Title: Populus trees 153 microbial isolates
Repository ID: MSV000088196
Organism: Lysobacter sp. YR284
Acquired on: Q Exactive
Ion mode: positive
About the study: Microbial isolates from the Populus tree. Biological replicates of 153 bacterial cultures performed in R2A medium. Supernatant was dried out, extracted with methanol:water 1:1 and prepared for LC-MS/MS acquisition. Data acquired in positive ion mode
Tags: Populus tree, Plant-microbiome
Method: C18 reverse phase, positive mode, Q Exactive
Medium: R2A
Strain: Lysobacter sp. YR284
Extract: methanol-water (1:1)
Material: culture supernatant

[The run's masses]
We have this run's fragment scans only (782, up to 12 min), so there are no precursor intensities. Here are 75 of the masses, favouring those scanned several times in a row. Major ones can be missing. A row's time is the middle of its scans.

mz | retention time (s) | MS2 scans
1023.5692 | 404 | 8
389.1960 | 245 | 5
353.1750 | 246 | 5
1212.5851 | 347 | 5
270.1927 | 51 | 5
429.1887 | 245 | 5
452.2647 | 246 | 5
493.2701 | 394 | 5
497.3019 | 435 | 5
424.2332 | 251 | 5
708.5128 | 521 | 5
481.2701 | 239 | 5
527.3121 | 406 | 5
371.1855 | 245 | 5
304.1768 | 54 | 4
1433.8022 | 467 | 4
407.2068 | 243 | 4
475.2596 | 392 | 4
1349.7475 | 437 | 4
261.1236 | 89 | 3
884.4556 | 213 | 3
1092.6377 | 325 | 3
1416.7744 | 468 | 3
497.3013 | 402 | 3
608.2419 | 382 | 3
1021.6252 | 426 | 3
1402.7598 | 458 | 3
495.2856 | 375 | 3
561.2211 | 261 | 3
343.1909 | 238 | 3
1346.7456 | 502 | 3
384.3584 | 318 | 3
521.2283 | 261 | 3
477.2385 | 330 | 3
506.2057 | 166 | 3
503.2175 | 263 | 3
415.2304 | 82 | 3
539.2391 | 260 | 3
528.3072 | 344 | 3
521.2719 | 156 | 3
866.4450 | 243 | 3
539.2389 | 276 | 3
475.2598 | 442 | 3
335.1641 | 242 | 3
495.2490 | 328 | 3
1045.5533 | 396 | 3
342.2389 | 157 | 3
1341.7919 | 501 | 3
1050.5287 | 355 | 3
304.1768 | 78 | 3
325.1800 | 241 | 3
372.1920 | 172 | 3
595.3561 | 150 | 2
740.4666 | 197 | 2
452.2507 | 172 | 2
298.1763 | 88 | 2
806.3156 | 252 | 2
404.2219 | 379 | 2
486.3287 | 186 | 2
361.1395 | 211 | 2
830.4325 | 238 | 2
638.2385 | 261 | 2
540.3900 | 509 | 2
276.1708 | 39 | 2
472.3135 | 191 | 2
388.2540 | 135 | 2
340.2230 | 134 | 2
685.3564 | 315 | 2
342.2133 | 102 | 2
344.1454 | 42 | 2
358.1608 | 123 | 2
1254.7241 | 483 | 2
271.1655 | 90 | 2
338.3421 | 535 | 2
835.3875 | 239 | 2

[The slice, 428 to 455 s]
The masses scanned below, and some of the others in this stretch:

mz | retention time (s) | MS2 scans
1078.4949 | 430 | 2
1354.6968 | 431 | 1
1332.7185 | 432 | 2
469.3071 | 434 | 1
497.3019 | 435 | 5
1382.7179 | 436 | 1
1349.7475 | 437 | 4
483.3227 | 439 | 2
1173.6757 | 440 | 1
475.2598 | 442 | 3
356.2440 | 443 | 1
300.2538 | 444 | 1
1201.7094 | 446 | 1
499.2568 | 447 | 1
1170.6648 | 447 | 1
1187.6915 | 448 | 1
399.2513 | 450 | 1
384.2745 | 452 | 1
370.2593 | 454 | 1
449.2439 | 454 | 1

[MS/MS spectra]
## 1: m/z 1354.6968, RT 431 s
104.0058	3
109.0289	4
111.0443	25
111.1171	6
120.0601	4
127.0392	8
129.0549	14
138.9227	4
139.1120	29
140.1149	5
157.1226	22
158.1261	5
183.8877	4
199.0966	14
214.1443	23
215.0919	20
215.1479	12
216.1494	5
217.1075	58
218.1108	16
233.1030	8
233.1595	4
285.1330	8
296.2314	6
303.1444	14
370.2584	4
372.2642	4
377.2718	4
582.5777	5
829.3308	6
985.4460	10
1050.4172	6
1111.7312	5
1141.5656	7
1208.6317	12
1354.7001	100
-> Fragments with one fitting formula: 157.1226 C9H17O2+, 139.1120 C9H15O+, 129.0549 C6H9O3+, 127.0392 C6H7O3+, 111.1171 C8H15+, 111.0443 C6H7O2+, 109.0289 C6H5O2+.

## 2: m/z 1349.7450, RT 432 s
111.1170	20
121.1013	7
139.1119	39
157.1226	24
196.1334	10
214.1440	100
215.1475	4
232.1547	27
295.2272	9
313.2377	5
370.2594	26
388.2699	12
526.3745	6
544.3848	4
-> Fragments with one fitting formula: 157.1226 C9H17O2+, 139.1119 C9H15O+, 121.1013 C9H13+, 111.1170 C8H15+.

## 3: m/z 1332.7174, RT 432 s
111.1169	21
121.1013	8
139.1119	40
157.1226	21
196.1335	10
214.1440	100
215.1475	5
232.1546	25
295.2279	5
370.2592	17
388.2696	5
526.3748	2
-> Fragments with one fitting formula: 157.1226 C9H17O2+, 139.1119 C9H15O+, 121.1013 C9H13+, 111.1169 C8H15+.

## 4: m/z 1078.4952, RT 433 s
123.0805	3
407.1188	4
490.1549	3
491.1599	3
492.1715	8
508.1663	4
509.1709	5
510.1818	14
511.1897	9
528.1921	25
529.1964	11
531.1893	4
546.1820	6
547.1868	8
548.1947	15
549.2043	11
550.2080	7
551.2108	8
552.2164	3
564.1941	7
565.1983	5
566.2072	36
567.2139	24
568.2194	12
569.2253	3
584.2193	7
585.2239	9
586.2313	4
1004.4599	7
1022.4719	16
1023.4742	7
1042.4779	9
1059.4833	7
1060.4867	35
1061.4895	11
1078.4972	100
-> Losses from the precursor: H2O to 1060.4867. Fragments with one fitting formula: 123.0805 C8H11O+.

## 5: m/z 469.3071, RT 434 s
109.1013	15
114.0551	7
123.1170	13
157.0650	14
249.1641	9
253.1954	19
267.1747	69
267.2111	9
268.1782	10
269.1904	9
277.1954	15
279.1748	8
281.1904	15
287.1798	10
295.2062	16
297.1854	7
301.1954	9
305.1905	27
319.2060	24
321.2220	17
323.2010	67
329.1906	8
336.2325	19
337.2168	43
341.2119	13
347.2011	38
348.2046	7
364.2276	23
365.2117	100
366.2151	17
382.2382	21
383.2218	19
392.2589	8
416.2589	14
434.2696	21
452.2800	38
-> Losses from the precursor: NH3 to 452.2800, H2O + NH3 to 434.2696. Formula candidates: C28H41N2O4+, score 0.69. Under C28H41N2O4+: assigned ions: 452.2800 C28H38NO4+, 434.2696 C28H36NO3+, 416.2589 C28H34NO2+, 392.2589 C26H34NO2+, 383.2218 C24H31O4+, 382.2382 C24H32NO3+, 365.2117 C24H29O3+, 364.2276 C24H30NO2+, 341.2119 C22H29O3+, 337.2168 C23H29O2+, 336.2325 C23H30NO+, 323.2010 C22H27O2+, 321.2220 C23H29O+, 319.2060 C23H27O+, 305.1905 C22H25O+, 297.1854 C20H25O2+, 295.2062 C21H27O+, 281.1904 C20H25O+, 279.1748 C20H23O+, 277.1954 C21H25+, 269.1904 C19H25O+, 267.2111 C20H27+, 267.1747 C19H23O+, 253.1954 C19H25+, 249.1641 C19H21+, 157.0650 C11H9O+, 123.1170 C9H15+, 114.0551 C5H8NO2+, 109.1013 C8H13+.

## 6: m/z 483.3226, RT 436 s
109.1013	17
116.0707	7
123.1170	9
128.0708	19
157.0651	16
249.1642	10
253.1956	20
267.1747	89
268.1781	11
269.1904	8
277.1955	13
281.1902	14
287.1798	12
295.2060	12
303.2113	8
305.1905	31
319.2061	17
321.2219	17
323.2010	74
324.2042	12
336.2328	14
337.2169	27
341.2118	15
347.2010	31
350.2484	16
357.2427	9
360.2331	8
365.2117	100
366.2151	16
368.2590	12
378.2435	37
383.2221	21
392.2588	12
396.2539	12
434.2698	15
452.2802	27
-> Ion formula probably C29H43N2O4+. Confidence 0.53.
Peak formulas, by exact mass: 452.2802 C28H38NO4+ loss of CH5N; 434.2698 C28H36NO3+; 396.2539 C25H34NO3+ loss of C4H9NO; 392.2588 C26H34NO2+ loss of C3H9NO2; 383.2221 C24H31O4+; 378.2435 C25H32NO2+; 368.2590 C24H34NO2+; 365.2117 C24H29O3+; 357.2427 C23H33O3+; 350.2484 C24H32NO+; 341.2118 C22H29O3+; 337.2169 C23H29O2+; 336.2328 C23H30NO+; 323.2010 C22H27O2+; 321.2219 C23H29O+; 319.2061 C23H27O+; 305.1905 C22H25O+; 303.2113 C23H27+; 295.2060 C21H27O+; 281.1902 C20H25O+; 277.1955 C21H25+; 269.1904 C19H25O+; 267.1747 C19H23O+; 253.1956 C19H25+; 249.1642 C19H21+; 157.0651 C11H9O+; 128.0708 C6H10NO2+; 123.1170 C9H15+; 116.0707 C5H10NO2+; 109.1013 C8H13+

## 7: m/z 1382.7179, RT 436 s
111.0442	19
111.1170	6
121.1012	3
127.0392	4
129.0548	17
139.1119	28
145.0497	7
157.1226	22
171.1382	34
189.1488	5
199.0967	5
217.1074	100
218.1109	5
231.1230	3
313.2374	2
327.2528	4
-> Fragments with one fitting formula: 171.1382 C10H19O2+, 157.1226 C9H17O2+, 145.0497 C6H9O4+, 139.1119 C9H15O+, 129.0548 C6H9O3+, 111.1170 C8H15+, 111.0442 C6H7O2+.

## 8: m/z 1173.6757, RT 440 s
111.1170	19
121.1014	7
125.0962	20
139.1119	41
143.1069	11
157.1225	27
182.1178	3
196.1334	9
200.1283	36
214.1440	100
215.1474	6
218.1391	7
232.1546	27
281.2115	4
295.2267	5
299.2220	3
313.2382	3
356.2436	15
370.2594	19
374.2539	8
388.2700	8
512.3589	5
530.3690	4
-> Fragments with one fitting formula: 157.1225 C9H17O2+, 143.1069 C8H15O2+, 139.1119 C9H15O+, 125.0962 C8H13O+, 121.1014 C9H13+, 111.1170 C8H15+.

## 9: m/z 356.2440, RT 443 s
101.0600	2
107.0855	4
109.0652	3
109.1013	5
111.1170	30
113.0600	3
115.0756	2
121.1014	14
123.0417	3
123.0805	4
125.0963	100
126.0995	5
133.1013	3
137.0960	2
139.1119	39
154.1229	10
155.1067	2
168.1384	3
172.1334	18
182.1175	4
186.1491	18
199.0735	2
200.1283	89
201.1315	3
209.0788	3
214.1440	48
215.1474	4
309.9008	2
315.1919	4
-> Fragments with one fitting formula: 172.1334 C9H18NO2+, 154.1229 C9H16NO+, 139.1119 C9H15O+, 125.0963 C8H13O+, 121.1014 C9H13+, 111.1170 C8H15+, 109.1013 C8H13+. Formula candidates: C19H34NO5+, score 0.44.

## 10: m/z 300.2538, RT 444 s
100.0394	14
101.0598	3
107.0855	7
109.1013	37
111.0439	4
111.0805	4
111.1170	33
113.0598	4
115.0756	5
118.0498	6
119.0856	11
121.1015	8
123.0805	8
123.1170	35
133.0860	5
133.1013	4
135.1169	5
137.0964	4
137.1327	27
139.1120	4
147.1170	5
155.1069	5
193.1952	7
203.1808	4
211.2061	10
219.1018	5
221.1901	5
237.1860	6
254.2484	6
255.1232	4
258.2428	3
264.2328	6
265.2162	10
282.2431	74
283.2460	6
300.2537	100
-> C17H34NO3+; most likely C17H33NO3 as [M+H]+. No structure assigned. Confidence 0.82.
Peak formulas, by exact mass: 300.2537 C17H34NO3+ (precursor); 282.2431 C17H32NO2+ loss of H2O; 265.2162 C17H29O2+ loss of H2O + NH3; 264.2328 C17H30NO+ loss of 2 H2O; 258.2428 C15H32NO2+ loss of C2H2O; 254.2484 C16H32NO+ loss of CH2O2; 237.1860 C15H25O2+; 221.1901 C15H25O+; 211.2061 C14H27O+ loss of C3H7NO2; 193.1952 C14H25+; 155.1069 C9H15O2+; 147.1170 C11H15+; 139.1120 C9H15O+; 137.1327 C10H17+; 137.0964 C9H13O+; 135.1169 C10H15+; 133.1013 C10H13+; 123.1170 C9H15+; 123.0805 C8H11O+; 121.1015 C9H13+; 119.0856 C9H11+; 118.0498 C4H8NO3+; 115.0756 C6H11O2+; 113.0598 C6H9O2+; 111.1170 C8H15+; 111.0805 C7H11O+; 111.0439 C6H7O2+; 109.1013 C8H13+; 107.0855 C8H11+; 101.0598 C5H9O2+; 100.0394 C4H6NO2+

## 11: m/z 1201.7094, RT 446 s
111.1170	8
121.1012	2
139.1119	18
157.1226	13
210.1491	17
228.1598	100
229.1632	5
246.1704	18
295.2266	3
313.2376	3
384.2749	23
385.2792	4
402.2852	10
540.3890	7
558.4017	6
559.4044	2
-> Fragments with one fitting formula: 157.1226 C9H17O2+, 139.1119 C9H15O+, 111.1170 C8H15+.

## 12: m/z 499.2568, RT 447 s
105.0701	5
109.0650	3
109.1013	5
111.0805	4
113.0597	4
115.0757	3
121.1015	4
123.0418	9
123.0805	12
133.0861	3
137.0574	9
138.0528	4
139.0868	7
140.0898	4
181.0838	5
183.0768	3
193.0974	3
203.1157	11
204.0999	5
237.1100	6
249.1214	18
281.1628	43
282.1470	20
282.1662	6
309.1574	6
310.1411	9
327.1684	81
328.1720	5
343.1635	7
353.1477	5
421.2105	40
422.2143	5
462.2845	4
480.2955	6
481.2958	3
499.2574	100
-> Losses from the precursor: C6H6 to 421.2105. Fragments with one fitting formula: 139.0868 C7H11N2O+, 123.0805 C8H11O+, 121.1015 C9H13+, 113.0597 C6H9O2+, 109.1013 C8H13+, 105.0701 C8H9+.

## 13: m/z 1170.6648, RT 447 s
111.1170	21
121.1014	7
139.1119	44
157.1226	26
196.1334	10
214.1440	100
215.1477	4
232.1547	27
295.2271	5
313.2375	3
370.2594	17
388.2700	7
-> Fragments with one fitting formula: 157.1226 C9H17O2+, 139.1119 C9H15O+, 121.1014 C9H13+, 111.1170 C8H15+.

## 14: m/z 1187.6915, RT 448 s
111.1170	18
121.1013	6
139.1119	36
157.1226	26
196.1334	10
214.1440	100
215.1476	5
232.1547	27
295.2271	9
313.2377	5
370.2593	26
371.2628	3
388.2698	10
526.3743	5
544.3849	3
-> Fragments with one fitting formula: 157.1226 C9H17O2+, 139.1119 C9H15O+, 121.1013 C9H13+, 111.1170 C8H15+.

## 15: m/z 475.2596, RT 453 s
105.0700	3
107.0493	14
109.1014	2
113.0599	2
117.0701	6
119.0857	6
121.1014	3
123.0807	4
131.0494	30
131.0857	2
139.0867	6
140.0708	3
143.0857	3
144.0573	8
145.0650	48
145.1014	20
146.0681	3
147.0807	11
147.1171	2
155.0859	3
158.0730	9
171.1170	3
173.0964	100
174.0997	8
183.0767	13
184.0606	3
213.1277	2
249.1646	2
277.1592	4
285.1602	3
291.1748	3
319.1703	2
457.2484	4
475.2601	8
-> Ion formula probably C29H35N2O4+. Confidence 0.75.
Peak formulas, by exact mass: 475.2601 C29H35N2O4+ (precursor); 277.1592 C20H21O+; 183.0767 C8H11N2O3+; 173.0964 C12H13O+; 147.0807 C10H11O+; 145.1014 C11H13+; 145.0650 C10H9O+; 139.0867 C7H11N2O+; 131.0494 C9H7O+; 123.0807 C8H11O+; 119.0857 C9H11+; 117.0701 C9H9+; 107.0493 C7H7O+

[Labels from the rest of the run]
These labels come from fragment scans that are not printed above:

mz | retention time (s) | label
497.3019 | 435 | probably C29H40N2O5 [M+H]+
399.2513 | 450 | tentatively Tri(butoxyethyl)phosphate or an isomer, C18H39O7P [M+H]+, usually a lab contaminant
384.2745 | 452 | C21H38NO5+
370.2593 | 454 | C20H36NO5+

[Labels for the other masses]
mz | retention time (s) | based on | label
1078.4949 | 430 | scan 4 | unlabelled
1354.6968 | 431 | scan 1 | unlabelled
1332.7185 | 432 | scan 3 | unlabelled
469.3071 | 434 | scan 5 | unlabelled
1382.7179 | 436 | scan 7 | unlabelled
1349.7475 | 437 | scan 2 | unlabelled
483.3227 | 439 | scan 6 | tentatively C29H43N2O4+
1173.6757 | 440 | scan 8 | unlabelled
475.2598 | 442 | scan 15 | tentatively C29H35N2O4+
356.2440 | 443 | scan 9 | unlabelled
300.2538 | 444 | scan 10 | probably C17H33NO3 [M+H]+
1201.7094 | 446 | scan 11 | unlabelled
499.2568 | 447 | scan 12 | unlabelled
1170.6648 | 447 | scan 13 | unlabelled
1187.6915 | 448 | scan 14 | unlabelled
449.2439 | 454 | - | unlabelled